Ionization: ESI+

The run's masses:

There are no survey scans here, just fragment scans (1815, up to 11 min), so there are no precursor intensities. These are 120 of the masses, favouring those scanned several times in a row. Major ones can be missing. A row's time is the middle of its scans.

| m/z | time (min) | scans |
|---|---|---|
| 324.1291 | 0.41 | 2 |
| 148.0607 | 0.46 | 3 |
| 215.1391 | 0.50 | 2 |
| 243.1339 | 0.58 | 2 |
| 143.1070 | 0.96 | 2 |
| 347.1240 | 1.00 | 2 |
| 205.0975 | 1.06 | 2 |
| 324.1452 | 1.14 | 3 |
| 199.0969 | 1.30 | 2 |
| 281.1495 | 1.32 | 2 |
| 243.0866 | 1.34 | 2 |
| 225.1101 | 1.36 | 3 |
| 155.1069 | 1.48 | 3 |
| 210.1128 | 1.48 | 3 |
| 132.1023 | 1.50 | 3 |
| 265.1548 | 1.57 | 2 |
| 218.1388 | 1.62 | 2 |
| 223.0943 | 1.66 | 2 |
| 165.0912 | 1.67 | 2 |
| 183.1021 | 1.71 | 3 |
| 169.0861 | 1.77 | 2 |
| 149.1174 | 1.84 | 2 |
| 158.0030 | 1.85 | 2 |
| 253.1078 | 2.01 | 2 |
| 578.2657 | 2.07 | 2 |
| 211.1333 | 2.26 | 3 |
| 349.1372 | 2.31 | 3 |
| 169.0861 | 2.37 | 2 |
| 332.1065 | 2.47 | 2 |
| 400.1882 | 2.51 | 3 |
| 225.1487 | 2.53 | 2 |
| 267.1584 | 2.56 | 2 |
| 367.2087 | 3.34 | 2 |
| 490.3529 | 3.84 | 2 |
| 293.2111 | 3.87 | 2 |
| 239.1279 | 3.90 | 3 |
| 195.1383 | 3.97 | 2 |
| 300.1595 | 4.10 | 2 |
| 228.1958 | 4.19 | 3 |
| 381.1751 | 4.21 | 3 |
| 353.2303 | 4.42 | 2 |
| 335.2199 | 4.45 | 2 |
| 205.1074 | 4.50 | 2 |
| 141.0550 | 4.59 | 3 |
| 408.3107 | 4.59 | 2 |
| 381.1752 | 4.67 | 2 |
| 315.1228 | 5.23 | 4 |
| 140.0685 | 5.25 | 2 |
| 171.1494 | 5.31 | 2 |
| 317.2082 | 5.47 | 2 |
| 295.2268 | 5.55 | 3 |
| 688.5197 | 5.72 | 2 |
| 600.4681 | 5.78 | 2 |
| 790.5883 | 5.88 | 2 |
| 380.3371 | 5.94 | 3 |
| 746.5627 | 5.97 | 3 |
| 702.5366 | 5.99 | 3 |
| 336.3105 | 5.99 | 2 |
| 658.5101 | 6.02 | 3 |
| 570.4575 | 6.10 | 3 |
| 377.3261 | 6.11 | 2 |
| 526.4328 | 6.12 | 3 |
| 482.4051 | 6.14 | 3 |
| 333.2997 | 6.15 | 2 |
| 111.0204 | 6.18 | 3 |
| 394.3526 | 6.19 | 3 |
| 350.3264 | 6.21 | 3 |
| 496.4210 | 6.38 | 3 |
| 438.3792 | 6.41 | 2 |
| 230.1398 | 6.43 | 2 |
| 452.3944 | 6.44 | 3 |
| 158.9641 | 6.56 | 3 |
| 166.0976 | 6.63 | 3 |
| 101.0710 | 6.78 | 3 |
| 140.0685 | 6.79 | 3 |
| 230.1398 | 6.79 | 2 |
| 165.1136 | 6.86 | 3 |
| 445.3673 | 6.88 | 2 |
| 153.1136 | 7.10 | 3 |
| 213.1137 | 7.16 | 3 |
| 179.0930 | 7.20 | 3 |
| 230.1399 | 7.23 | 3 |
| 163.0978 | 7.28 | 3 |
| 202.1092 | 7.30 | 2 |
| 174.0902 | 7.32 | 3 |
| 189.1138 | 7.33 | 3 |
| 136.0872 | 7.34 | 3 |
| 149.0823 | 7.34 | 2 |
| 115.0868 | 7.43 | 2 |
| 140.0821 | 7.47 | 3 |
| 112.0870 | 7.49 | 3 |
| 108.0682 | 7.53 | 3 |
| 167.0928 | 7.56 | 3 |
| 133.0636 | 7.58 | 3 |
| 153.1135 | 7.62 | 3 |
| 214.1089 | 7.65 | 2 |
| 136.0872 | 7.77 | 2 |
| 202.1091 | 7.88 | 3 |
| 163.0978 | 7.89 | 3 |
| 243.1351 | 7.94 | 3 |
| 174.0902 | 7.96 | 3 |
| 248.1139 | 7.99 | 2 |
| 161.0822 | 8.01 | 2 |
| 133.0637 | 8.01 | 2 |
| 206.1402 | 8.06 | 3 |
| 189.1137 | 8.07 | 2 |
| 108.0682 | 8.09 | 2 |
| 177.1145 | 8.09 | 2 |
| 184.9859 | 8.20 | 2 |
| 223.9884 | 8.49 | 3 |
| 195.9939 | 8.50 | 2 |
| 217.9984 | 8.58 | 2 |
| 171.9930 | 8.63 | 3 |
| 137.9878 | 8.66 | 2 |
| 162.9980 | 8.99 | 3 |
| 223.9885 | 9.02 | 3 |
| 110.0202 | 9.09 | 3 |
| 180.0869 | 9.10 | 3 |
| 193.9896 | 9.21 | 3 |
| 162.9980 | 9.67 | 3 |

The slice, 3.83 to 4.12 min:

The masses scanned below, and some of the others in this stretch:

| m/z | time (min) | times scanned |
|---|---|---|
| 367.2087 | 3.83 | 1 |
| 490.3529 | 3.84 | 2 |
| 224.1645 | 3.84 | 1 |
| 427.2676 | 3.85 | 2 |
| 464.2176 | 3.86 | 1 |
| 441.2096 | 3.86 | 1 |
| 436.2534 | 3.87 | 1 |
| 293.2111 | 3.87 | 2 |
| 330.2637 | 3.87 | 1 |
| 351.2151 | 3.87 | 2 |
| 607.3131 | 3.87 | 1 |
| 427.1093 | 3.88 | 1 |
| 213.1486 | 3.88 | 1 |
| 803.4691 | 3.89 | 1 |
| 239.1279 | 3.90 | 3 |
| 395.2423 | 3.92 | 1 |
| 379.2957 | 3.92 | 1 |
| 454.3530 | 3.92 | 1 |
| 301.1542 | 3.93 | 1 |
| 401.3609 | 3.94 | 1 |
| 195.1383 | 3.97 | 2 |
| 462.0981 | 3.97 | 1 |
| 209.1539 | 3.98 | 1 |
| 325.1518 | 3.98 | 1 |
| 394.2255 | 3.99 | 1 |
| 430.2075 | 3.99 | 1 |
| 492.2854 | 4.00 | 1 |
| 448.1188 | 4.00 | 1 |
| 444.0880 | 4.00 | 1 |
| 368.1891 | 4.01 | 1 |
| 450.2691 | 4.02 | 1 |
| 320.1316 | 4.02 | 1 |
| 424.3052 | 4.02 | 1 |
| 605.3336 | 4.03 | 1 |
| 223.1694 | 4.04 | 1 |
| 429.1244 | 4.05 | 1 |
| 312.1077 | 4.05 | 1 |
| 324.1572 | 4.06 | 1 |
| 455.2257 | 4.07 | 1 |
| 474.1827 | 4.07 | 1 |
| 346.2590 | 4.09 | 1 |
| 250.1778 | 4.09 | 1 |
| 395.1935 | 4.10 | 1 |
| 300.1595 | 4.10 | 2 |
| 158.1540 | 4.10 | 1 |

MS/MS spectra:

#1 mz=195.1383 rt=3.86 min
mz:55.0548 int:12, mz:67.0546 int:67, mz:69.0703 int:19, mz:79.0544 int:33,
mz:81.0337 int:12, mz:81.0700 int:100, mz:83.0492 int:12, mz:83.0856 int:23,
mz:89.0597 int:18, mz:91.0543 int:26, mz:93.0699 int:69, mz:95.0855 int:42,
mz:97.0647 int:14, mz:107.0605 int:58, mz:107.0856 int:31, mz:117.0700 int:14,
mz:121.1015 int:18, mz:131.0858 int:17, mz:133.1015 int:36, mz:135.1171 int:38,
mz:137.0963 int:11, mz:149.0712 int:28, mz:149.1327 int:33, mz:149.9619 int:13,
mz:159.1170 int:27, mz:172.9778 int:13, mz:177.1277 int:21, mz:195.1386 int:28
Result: The ion is C12H19O2+.
Peak formulas, by exact mass: 55.0548: C4H7+ (loss of C8H12O2); 67.0546: C5H7+ (loss of C7H12O2); 69.0703: C5H9+ (loss of C7H10O2); 79.0544: C6H7+ (loss of C6H12O2); 81.0337: C5H5O+ (loss of C7H14O); 81.0700: C6H9+ (loss of C6H10O2); 83.0492: C5H7O+ (loss of C7H12O); 83.0856: C6H11+ (loss of C6H8O2); 91.0543: C7H7+ (loss of C5H12O2); 93.0699: C7H9+ (loss of C5H10O2); 95.0855: C7H11+ (loss of C5H8O2); 97.0647: C6H9O+ (loss of C6H10O); 107.0856: C8H11+ (loss of C4H8O2); 117.0700: C9H9+; 121.1015: C9H13+ (loss of C3H6O2); 131.0858: C10H11+; 133.1015: C10H13+ (loss of C2H6O2); 135.1171: C10H15+ (loss of C2H4O2); 137.0963: C9H13O+ (loss of C3H6O); 149.1327: C11H17+ (loss of CH2O2); 159.1170: C12H15+ (loss of 2 H2O); 177.1277: C12H17O+ (loss of H2O); 195.1386: C12H19O2+ (precursor)

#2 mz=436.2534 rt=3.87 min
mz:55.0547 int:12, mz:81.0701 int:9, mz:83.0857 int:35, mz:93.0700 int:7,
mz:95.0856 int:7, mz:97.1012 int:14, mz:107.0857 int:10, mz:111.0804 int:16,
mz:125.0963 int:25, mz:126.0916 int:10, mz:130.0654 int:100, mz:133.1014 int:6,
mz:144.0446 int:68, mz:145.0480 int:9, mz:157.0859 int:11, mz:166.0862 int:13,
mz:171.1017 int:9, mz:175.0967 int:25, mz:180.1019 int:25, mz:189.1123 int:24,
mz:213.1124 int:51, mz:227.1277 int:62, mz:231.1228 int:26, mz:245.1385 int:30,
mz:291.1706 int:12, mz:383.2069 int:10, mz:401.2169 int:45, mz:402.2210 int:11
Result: The ion is C20H38NO9+. Likely class: Glycerolipids.
Peak formulas, by exact mass: 55.0547: C4H7+; 81.0701: C6H9+; 83.0857: C6H11+; 93.0700: C7H9+; 95.0856: C7H11+; 97.1012: C7H13+; 107.0857: C8H11+; 111.0804: C7H11O+; 125.0963: C8H13O+; 133.1014: C10H13+; 157.0859: C8H13O3+; 166.0862: C9H12NO2+; 171.1017: C9H15O3+; 175.0967: C8H15O4+; 180.1019: C10H14NO2+; 189.1123: C9H17O4+; 213.1124: C11H17O4+; 227.1277: C12H19O4+; 231.1228: C11H19O5+; 245.1385: C12H21O5+ (loss of C8H17NO4); 383.2069: C20H31O7+ (loss of 2 H2O + NH3); 401.2169: C20H33O8+ (loss of H2O + NH3)

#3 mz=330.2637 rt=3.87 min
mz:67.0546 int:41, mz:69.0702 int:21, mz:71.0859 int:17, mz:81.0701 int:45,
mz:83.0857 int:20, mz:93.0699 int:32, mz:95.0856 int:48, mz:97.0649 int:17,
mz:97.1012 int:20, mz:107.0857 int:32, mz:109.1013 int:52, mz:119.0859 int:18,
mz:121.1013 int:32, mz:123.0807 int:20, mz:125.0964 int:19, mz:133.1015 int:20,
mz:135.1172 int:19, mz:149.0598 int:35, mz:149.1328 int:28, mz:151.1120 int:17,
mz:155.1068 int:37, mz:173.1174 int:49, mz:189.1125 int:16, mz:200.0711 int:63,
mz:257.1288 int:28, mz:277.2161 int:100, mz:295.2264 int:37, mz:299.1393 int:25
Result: Likely formula C18H32O4 ([M+NH4]+, ion C18H36NO4+).
Peak formulas, by exact mass: 67.0546: C5H7+; 69.0702: C5H9+; 71.0859: C5H11+; 81.0701: C6H9+; 83.0857: C6H11+; 93.0699: C7H9+; 95.0856: C7H11+; 97.0649: C6H9O+; 97.1012: C7H13+; 107.0857: C8H11+; 109.1013: C8H13+; 119.0859: C9H11+; 121.1013: C9H13+; 123.0807: C8H11O+; 125.0964: C8H13O+; 133.1015: C10H13+; 135.1172: C10H15+; 149.0598: C9H9O2+; 149.1328: C11H17+; 151.1120: C10H15O+; 155.1068: C9H15O2+ (loss of C9H21NO2); 173.1174: C9H17O3+ (loss of C9H19NO); 189.1125: C9H17O4+ (loss of C9H19N); 277.2161: C18H29O2+ (loss of 2 H2O + NH3); 295.2264: C18H31O3+ (loss of H2O + NH3)

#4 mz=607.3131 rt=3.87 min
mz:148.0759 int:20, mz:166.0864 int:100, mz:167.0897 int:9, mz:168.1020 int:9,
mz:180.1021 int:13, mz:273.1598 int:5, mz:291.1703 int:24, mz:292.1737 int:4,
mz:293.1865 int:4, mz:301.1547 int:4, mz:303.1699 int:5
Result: The ion is C33H43N4O7+. Likely class: Tetrapyrroles and derivatives.
Peak formulas, by exact mass: 148.0759: C9H10NO+; 166.0864: C9H12NO2+; 168.1020: C9H14NO2+; 180.1021: C10H14NO2+; 273.1598: C16H21N2O2+; 291.1703: C16H23N2O3+; 301.1547: C17H21N2O3+; 303.1699: C17H23N2O3+

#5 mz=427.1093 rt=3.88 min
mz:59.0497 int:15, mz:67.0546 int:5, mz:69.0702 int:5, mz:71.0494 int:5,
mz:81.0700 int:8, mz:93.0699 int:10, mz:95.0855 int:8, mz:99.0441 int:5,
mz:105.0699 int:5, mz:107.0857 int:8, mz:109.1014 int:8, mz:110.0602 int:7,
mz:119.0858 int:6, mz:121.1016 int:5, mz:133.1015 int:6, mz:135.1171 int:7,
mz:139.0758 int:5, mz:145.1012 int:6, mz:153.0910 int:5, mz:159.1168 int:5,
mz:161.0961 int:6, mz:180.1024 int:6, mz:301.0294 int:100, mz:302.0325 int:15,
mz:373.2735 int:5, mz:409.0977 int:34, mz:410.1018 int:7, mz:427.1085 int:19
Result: Formula C15H13F3N8O4 ([M+H]+), rings plus double bonds: 12. No structure assigned.
Peak formulas, by exact mass: 59.0497: C3H7O+; 67.0546: C5H7+; 69.0702: C5H9+; 71.0494: C4H7O+; 81.0700: C6H9+; 93.0699: C7H9+; 95.0855: C7H11+; 99.0441: C5H7O2+; 105.0699: C8H9+; 107.0857: C8H11+; 109.1014: C8H13+; 110.0602: C6H8NO+; 153.0910: C9H13O2+; 180.1024: C10H14NO2+; 409.0977: C15H12F3N8O3+ (loss of H2O); 427.1085: C15H14F3N8O4+ (precursor)

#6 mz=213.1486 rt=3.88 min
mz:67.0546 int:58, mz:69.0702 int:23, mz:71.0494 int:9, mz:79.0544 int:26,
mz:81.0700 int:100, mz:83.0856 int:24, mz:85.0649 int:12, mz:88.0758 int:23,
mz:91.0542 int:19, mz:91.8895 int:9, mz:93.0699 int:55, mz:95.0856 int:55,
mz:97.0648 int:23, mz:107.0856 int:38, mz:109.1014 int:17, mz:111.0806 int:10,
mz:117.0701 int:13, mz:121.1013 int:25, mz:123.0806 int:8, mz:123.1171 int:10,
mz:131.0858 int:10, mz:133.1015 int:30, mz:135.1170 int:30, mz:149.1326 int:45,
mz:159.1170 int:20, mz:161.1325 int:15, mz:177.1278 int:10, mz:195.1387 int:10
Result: The ion is C12H21O3+.
Peak formulas, by exact mass: 67.0546: C5H7+ (loss of C7H14O3); 69.0702: C5H9+ (loss of C7H12O3); 71.0494: C4H7O+ (loss of C8H14O2); 79.0544: C6H7+ (loss of C6H14O3); 81.0700: C6H9+ (loss of C6H12O3); 83.0856: C6H11+ (loss of C6H10O3); 85.0649: C5H9O+ (loss of C7H12O2); 91.0542: C7H7+; 93.0699: C7H9+ (loss of C5H12O3); 95.0856: C7H11+ (loss of C5H10O3); 97.0648: C6H9O+ (loss of C6H12O2); 107.0856: C8H11+ (loss of C4H10O3); 109.1014: C8H13+ (loss of C4H8O3); 111.0806: C7H11O+ (loss of C5H10O2); 117.0701: C9H9+; 121.1013: C9H13+ (loss of C3H8O3); 123.0806: C8H11O+ (loss of C4H10O2); 123.1171: C9H15+ (loss of C3H6O3); 131.0858: C10H11+; 133.1015: C10H13+; 135.1170: C10H15+ (loss of C2H6O3); 149.1326: C11H17+ (loss of CH2O2 + H2O); 159.1170: C12H15+ (loss of 3 H2O); 177.1278: C12H17O+ (loss of 2 H2O); 195.1387: C12H19O2+ (loss of H2O)

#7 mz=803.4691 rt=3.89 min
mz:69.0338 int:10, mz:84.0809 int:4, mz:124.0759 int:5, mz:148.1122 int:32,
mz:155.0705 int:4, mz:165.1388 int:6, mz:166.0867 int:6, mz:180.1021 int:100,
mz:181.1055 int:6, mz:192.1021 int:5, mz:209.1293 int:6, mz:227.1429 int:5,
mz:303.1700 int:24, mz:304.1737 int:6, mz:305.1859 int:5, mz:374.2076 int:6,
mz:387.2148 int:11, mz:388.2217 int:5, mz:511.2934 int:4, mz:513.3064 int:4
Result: Fragments with one fitting formula: 166.0867 C9H12NO2+, 165.1388 C10H17N2+, 148.1122 C10H14N+, 124.0759 C7H10NO+, 69.0338 C4H5O+. Formula: undetermined. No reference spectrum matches.

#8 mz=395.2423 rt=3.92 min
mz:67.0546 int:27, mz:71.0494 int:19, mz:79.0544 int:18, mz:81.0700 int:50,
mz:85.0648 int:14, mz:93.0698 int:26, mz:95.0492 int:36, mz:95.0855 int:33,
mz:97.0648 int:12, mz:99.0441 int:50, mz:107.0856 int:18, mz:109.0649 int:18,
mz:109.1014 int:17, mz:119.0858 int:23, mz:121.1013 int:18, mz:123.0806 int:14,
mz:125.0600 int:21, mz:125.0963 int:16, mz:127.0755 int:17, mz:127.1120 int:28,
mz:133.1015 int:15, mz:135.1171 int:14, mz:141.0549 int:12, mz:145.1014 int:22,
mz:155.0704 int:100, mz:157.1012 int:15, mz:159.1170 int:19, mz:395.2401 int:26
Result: Ion formula probably C22H35O6+.
Peak formulas, by exact mass: 67.0546: C5H7+; 71.0494: C4H7O+; 79.0544: C6H7+; 81.0700: C6H9+; 85.0648: C5H9O+; 93.0698: C7H9+; 95.0492: C6H7O+; 95.0855: C7H11+; 97.0648: C6H9O+; 99.0441: C5H7O2+; 107.0856: C8H11+; 109.0649: C7H9O+; 109.1014: C8H13+; 119.0858: C9H11+; 121.1013: C9H13+; 123.0806: C8H11O+; 125.0600: C7H9O2+; 125.0963: C8H13O+; 127.0755: C7H11O2+; 127.1120: C8H15O+; 133.1015: C10H13+; 135.1171: C10H15+; 141.0549: C7H9O3+; 145.1014: C11H13+; 155.0704: C8H11O3+; 157.1012: C12H13+; 159.1170: C12H15+; 395.2401: C22H35O6+ (precursor)

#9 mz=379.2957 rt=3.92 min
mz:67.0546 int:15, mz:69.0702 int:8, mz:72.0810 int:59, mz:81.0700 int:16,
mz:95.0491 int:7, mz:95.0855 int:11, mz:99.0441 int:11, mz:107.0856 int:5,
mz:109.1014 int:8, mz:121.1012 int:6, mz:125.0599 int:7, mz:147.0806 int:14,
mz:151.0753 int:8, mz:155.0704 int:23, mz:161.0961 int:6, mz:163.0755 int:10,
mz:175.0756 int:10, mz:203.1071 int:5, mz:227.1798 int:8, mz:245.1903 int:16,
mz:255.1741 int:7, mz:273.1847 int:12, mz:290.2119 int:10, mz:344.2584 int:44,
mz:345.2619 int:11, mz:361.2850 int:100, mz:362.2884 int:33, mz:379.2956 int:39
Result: Likely formula C22H38N2O3 ([M+H]+, ion C22H39N2O3+).
Peak formulas, by exact mass: 67.0546: C5H7+; 69.0702: C5H9+; 72.0810: C4H10N+; 81.0700: C6H9+; 95.0491: C6H7O+; 95.0855: C7H11+; 99.0441: C5H7O2+; 107.0856: C8H11+; 109.1014: C8H13+; 121.1012: C9H13+; 125.0599: C7H9O2+; 147.0806: C10H11O+; 151.0753: C9H11O2+; 155.0704: C8H11O3+; 161.0961: C11H13O+; 163.0755: C10H11O2+; 175.0756: C11H11O2+; 203.1071: C13H15O2+; 245.1903: C17H25O+ (loss of C5H14N2O2); 290.2119: C18H28NO2+ (loss of C4H11NO); 344.2584: C22H34NO2+ (loss of H2O + NH3); 361.2850: C22H37N2O2+ (loss of H2O); 379.2956: C22H39N2O3+ (precursor)

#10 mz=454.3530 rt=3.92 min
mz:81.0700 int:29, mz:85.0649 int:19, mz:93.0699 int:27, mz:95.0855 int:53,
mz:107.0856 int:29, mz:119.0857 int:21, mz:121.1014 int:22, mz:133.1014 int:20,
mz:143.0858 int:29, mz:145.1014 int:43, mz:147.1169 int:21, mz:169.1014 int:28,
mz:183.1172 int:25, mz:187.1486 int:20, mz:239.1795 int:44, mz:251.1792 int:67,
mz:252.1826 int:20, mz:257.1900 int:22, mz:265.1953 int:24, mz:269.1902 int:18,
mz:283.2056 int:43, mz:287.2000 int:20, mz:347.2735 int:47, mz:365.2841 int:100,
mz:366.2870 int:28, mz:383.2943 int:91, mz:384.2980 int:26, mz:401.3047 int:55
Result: Likely formula C26H44O5 ([M+NH4]+, ion C26H48NO5+). Likely class: Steroids and steroid derivatives.
Peak formulas, by exact mass: 81.0700: C6H9+; 85.0649: C5H9O+; 93.0699: C7H9+; 95.0855: C7H11+; 107.0856: C8H11+; 119.0857: C9H11+; 121.1014: C9H13+; 133.1014: C10H13+; 143.0858: C11H11+; 145.1014: C11H13+; 147.1169: C11H15+; 169.1014: C13H13+; 183.1172: C14H15+; 187.1486: C14H19+; 239.1795: C18H23+; 365.2841: C26H37O+; 383.2943: C26H39O2+; 401.3047: C26H41O3+ (loss of 2 H2O + NH3)

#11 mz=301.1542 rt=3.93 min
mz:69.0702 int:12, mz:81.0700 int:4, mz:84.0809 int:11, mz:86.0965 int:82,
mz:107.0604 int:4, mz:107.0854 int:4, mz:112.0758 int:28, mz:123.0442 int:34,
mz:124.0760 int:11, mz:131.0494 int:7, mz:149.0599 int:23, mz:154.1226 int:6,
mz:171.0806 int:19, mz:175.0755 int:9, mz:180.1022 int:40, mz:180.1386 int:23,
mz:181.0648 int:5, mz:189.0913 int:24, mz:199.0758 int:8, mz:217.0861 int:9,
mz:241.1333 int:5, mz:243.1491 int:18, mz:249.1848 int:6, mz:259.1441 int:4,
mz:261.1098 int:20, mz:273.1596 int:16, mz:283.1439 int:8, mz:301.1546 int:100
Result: Ion formula probably C17H21N2O3+. This scan alone may not settle the call.
Peak formulas, by exact mass: 69.0702: C5H9+; 81.0700: C6H9+; 84.0809: C5H10N+; 86.0965: C5H12N+; 107.0604: C6H7N2+ (loss of C11H14O3); 107.0854: C8H11+ (loss of C9H10N2O3); 112.0758: C6H10NO+ (loss of C11H11NO2); 123.0442: C7H7O2+ (loss of C10H14N2O); 124.0760: C7H10NO+ (loss of C10H11NO2); 131.0494: C9H7O+ (loss of C8H14N2O2); 149.0599: C9H9O2+ (loss of C8H12N2O); 154.1226: C9H16NO+ (loss of C8H5NO2); 171.0806: C12H11O+ (loss of C5H10N2O2); 175.0755: C11H11O2+ (loss of C6H10N2O); 180.1022: C10H14NO2+ (loss of C7H7NO); 180.1386: C11H18NO+ (loss of C6H3NO2); 181.0648: C13H9O+ (loss of C4H12N2O2); 189.0913: C12H13O2+ (loss of C5H8N2O); 199.0758: C13H11O2+ (loss of C4H10N2O); 217.0861: C13H13O3+ (loss of C4H8N2); 241.1333: C15H17N2O+ (loss of C2H4O2); 243.1491: C15H19N2O+ (loss of C2H2O2); 259.1441: C15H19N2O2+ (loss of C2H2O); 273.1596: C16H21N2O2+ (loss of CO); 283.1439: C17H19N2O2+ (loss of H2O); 301.1546: C17H21N2O3+ (precursor)

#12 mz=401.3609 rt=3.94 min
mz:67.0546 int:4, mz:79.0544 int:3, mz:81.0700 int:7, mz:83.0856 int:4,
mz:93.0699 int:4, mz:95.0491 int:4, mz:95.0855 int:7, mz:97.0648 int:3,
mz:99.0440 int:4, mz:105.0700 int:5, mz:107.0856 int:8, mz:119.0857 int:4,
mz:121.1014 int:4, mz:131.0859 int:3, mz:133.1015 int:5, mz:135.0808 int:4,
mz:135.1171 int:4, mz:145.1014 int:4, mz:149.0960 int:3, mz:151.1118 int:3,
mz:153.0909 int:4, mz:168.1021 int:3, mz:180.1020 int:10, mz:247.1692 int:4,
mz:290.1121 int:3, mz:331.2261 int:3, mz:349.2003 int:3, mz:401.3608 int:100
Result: Fragments with one fitting formula: 168.1021 C9H14NO2+, 151.1118 C10H15O+, 149.0960 C10H13O+, 145.1014 C11H13+, 135.1171 C10H15+, 135.0808 C9H11O+, 133.1015 C10H13+, 131.0859 C10H11+, 121.1014 C9H13+, 119.0857 C9H11+, 107.0856 C8H11+, 105.0700 C8H9+, 99.0440 C5H7O2+, 97.0648 C6H9O+, 95.0855 C7H11+, 95.0491 C6H7O+, 93.0699 C7H9+, 83.0856 C6H11+, 81.0700 C6H9+, 79.0544 C6H7+, 67.0546 C5H7+. Formula: undetermined. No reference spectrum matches.

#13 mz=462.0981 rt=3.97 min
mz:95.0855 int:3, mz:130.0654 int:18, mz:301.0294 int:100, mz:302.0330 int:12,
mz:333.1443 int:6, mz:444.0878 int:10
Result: Ranked ion formulas (unconfirmed): C12H26NNaO14P+, score 0.58; C22H22Cl2N3O4+, score 0.13; C20H22N3O6P2+, score 0.12. Top candidate: [M+Na]+ of C12H26NO14P. Under C12H26NNaO14P+: peaks explained: 444.0878 C12H24NNaO13P+, 301.0294 C6H15NaO10P+, 130.0654 C9H8N+. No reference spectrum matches.

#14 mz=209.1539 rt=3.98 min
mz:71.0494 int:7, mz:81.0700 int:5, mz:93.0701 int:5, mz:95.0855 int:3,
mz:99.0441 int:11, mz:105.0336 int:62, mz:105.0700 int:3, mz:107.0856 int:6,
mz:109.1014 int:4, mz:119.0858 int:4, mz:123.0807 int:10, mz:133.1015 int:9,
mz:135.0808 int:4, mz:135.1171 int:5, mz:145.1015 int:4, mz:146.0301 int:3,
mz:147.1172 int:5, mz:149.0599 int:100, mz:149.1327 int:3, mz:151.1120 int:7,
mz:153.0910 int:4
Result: Ion formula probably C13H21O2+. Some main peaks are unassigned, so the spectrum may be mixed.

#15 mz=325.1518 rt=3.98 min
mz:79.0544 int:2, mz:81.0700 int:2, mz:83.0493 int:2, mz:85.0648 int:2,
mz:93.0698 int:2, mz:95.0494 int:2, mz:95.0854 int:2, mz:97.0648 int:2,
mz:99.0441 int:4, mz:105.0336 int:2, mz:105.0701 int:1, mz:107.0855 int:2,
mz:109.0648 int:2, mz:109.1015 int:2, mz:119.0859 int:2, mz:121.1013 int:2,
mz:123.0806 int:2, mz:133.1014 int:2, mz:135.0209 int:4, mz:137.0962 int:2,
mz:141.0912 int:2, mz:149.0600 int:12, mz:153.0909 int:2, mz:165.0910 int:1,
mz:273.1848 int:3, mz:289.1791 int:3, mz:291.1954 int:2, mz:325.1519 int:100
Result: Likely formula C17H22N2O3 ([M+Na]+, ion C17H22N2NaO3+). Another ion of the same compound would help confirm this.
Peak formulas, by exact mass: 79.0544: C6H7+; 81.0700: C6H9+; 83.0493: C5H7O+; 85.0648: C5H9O+; 93.0698: C7H9+; 95.0494: C6H7O+; 95.0854: C7H11+; 97.0648: C6H9O+; 99.0441: C5H7O2+; 105.0336: C7H5O+; 105.0701: C8H9+; 107.0855: C8H11+; 109.0648: C7H9O+; 109.1015: C8H13+; 119.0859: C9H11+; 121.1013: C9H13+; 123.0806: C8H11O+; 133.1014: C10H13+ (loss of C7H9N2NaO3); 137.0962: C9H13O+ (loss of C8H9N2NaO2); 141.0912: C8H13O2+ (loss of C9H9N2NaO); 149.0600: C9H9O2+ (loss of C8H13N2NaO); 153.0909: C9H13O2+ (loss of C8H9N2NaO); 165.0910: C10H13O2+ (loss of C7H9N2NaO); 325.1519: C17H22N2NaO3+ (precursor)

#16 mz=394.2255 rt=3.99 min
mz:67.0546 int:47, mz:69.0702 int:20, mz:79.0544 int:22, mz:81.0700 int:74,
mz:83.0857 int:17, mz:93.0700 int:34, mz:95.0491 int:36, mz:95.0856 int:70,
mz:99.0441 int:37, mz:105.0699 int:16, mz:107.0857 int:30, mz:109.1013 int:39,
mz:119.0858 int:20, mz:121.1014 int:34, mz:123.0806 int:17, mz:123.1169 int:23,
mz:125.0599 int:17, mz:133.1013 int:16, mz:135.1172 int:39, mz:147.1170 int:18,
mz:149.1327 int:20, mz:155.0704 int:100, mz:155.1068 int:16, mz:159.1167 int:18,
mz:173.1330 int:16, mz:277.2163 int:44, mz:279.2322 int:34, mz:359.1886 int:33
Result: Likely formula C18H32O6S ([M+NH4]+, ion C18H36NO6S+).
Peak formulas, by exact mass: 67.0546: C5H7+; 69.0702: C5H9+; 79.0544: C6H7+; 81.0700: C6H9+; 83.0857: C6H11+; 93.0700: C7H9+; 95.0491: C6H7O+; 95.0856: C7H11+; 99.0441: C5H7O2+; 105.0699: C8H9+; 107.0857: C8H11+; 109.1013: C8H13+; 119.0858: C9H11+; 121.1014: C9H13+; 123.0806: C8H11O+; 123.1169: C9H15+; 125.0599: C7H9O2+; 133.1013: C10H13+; 135.1172: C10H15+; 147.1170: C11H15+; 149.1327: C11H17+; 155.0704: C8H11O3+; 155.1068: C9H15O2+; 159.1167: C12H15+; 173.1330: C13H17+; 359.1886: C18H31O5S+ (loss of H2O + NH3)

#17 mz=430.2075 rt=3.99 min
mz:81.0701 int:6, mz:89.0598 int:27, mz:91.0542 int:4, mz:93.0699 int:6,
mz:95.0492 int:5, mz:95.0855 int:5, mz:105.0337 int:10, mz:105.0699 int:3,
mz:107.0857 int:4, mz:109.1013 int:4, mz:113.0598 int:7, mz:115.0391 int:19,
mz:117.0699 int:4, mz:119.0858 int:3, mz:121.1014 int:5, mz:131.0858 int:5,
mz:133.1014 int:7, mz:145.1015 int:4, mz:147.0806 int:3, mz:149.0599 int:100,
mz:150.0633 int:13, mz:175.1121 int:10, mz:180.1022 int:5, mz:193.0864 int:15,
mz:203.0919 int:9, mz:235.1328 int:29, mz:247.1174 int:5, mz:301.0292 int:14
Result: Likely formula C20H28O9 ([M+NH4]+, ion C20H32NO9+). Likely class: Benzene and substituted derivatives.
Peak formulas, by exact mass: 81.0701: C6H9+; 89.0598: C4H9O2+; 91.0542: C7H7+; 93.0699: C7H9+; 95.0492: C6H7O+; 95.0855: C7H11+; 105.0337: C7H5O+; 107.0857: C8H11+; 113.0598: C6H9O2+; 115.0391: C5H7O3+; 117.0699: C9H9+; 121.1014: C9H13+; 131.0858: C10H11+; 133.1014: C10H13+; 149.0599: C9H9O2+; 175.1121: C12H15O+; 180.1022: C10H14NO2+; 193.0864: C11H13O3+; 203.0919: C9H15O5+; 235.1328: C14H19O3+ (loss of C6H13NO6); 247.1174: C11H19O6+ (loss of C9H13NO3)
Candidates for C20H28O9 [M+NH4]+, with the chance of each: O=C(CCCC(=O)OCCOCCOC(=O)c1ccccc1)OCCOCCO (in silico) (12%); not listed (88%)

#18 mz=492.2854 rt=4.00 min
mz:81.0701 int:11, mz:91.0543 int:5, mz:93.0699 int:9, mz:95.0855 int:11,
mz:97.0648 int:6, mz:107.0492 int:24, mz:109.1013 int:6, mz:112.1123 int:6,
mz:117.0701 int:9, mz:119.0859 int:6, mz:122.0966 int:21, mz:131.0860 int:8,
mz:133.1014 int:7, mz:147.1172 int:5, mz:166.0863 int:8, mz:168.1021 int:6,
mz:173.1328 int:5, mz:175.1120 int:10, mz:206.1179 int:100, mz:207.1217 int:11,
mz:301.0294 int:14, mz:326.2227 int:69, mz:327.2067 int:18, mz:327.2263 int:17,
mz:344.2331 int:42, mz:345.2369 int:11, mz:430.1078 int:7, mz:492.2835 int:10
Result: Fragments with one fitting formula: 173.1328 C13H17+, 168.1021 C9H14NO2+, 147.1172 C11H15+, 133.1014 C10H13+, 131.0860 C10H11+, 122.0966 C8H12N+, 119.0859 C9H11+, 117.0701 C9H9+, 112.1123 C7H14N+, 109.1013 C8H13+, 107.0492 C7H7O+, 97.0648 C6H9O+, 95.0855 C7H11+, 93.0699 C7H9+, 91.0543 C7H7+, 81.0701 C6H9+. Ranked ion formulas (unconfirmed): C29H38N3O4+, score 0.34. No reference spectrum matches.

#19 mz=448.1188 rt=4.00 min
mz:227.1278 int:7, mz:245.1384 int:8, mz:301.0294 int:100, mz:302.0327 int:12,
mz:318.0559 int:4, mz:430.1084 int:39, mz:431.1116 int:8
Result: Ion formula probably C17H20F6NO6+.
Peak formulas, by exact mass: 227.1278: C12H19O4+; 430.1084: C17H18F6NO5+ (loss of H2O)

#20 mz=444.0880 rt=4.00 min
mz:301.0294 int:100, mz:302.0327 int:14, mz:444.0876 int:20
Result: Ranked ion formulas (unconfirmed): C12H24NNaO13P+, score 0.62; C18H23NO8PS+, score 0.16. Top candidate: [M+Na]+ of C12H24NO13P. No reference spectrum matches.

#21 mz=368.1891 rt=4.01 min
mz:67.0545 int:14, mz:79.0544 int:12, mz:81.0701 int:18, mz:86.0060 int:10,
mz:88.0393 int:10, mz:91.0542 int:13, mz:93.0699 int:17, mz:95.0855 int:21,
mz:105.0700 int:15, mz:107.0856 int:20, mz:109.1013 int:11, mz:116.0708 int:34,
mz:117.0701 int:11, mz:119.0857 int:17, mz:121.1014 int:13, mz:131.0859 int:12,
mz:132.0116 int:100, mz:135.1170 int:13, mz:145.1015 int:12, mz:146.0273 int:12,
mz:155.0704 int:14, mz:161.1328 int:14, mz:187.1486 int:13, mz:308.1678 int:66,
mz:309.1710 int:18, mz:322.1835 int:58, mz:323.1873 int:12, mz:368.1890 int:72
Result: Likely formula C19H29NO4S ([M+H]+, ion C19H30NO4S+).
Peak formulas, by exact mass: 67.0545: C5H7+; 79.0544: C6H7+; 81.0701: C6H9+; 86.0060: C3H4NS+; 88.0393: C3H6NO2+; 91.0542: C7H7+; 93.0699: C7H9+; 95.0855: C7H11+; 105.0700: C8H9+; 107.0856: C8H11+; 109.1013: C8H13+; 116.0708: C5H10NO2+; 117.0701: C9H9+; 119.0857: C9H11+; 121.1014: C9H13+; 131.0859: C10H11+; 132.0116: C4H6NO2S+; 135.1170: C10H15+; 145.1015: C11H13+; 146.0273: C5H8NO2S+; 155.0704: C8H11O3+; 161.1328: C12H17+; 187.1486: C14H19+ (loss of C5H11NO4S); 308.1678: C17H26NO2S+ (loss of C2H4O2); 322.1835: C18H28NO2S+ (loss of CH2O2); 368.1890: C19H30NO4S+ (precursor)

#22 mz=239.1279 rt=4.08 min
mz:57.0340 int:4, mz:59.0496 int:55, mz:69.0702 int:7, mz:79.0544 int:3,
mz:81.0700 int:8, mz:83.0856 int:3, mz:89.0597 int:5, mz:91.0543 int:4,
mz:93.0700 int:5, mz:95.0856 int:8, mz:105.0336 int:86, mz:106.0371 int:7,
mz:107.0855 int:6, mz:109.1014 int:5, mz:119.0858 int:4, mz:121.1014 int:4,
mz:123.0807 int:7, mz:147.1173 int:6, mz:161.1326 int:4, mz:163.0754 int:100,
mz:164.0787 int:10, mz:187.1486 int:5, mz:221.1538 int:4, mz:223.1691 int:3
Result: Likely formula C13H18O4 ([M+H]+, ion C13H19O4+). Likely class: Benzene and substituted derivatives.
Peak formulas, by exact mass: 57.0340: C3H5O+ (loss of C10H14O3); 59.0496: C3H7O+ (loss of C10H12O3); 69.0702: C5H9+ (loss of C8H10O4); 81.0700: C6H9+ (loss of C7H10O4); 89.0597: C4H9O2+ (loss of C9H10O2); 93.0700: C7H9+ (loss of C6H10O4); 95.0856: C7H11+ (loss of C6H8O4); 105.0336: C7H5O+ (loss of C6H14O3); 107.0855: C8H11+ (loss of C5H8O4); 109.1014: C8H13+ (loss of C5H6O4); 121.1014: C9H13+ (loss of C4H6O4); 123.0807: C8H11O+ (loss of C5H8O3); 147.1173: C11H15+ (loss of C2H4O4); 163.0754: C10H11O2+ (loss of C3H8O2)
Candidates for C13H18O4 [M+H]+, with the chance of each: 1-(2-hydroxypropoxy)propan-2-yl benzoate, CC(O)COCC(C)OC(=O)c1ccccc1 (10%); not listed (90%)

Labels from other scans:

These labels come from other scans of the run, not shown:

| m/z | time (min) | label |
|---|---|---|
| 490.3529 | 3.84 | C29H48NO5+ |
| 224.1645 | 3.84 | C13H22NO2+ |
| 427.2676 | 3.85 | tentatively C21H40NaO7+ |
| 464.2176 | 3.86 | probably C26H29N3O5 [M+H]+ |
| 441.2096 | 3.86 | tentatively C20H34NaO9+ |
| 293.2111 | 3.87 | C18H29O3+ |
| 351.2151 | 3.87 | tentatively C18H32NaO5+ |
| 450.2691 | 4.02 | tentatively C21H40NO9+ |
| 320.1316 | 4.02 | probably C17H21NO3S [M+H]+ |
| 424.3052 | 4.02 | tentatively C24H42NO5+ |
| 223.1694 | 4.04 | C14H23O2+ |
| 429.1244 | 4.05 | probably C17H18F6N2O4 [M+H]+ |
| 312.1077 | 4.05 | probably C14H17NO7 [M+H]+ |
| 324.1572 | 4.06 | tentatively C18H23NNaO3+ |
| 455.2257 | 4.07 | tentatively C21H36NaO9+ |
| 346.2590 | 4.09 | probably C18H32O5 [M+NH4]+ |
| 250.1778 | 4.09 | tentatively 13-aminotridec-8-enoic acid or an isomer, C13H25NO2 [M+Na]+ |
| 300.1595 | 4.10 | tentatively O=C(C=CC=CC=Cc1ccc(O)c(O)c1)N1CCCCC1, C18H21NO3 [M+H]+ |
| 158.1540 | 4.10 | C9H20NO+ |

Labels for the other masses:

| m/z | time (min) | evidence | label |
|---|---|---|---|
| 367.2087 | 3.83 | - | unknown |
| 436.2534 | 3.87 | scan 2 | C20H38NO9+ |
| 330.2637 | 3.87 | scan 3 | probably C18H32O4 [M+NH4]+ |
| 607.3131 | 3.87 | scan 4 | C33H43N4O7+ |
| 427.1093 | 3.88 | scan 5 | probably C15H13F3N8O4 [M+H]+ |
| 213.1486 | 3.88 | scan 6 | C12H21O3+ |
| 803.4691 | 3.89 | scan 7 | unknown |
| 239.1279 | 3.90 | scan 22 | probably C13H18O4 [M+H]+ |
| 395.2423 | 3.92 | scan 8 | tentatively C22H35O6+ |
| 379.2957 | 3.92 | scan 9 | probably C22H38N2O3 [M+H]+ |
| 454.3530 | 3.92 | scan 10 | probably C26H44O5 [M+NH4]+ |
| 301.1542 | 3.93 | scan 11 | tentatively C17H21N2O3+ |
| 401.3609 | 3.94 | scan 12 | unknown |
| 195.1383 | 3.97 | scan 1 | C12H19O2+ |
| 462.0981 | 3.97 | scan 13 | unknown |
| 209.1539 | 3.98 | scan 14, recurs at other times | tentatively C13H21O2+ (the spectrum may be mixed) (perhaps background, or a peak's tail) |
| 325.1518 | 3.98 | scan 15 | probably C17H22N2O3 [M+Na]+ |
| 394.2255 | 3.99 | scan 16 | probably C18H32O6S [M+NH4]+ |
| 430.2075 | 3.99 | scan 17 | probably C20H28O9 [M+NH4]+ |
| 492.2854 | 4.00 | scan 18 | unknown |
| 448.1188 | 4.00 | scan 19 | tentatively C17H20F6NO6+ |
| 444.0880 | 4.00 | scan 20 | unknown |
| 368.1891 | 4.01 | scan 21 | probably C19H29NO4S [M+H]+ |
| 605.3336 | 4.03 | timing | probably [2M+H]+ of the molecule that gives 325.1518 (C17H22N2O3) |
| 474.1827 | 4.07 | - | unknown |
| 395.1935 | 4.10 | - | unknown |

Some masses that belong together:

- At 3.98 min, 2 masses probably come from one molecule, C17H22N2O3: 325.1518 [M+Na]+ and 605.3336 [2M+H]+.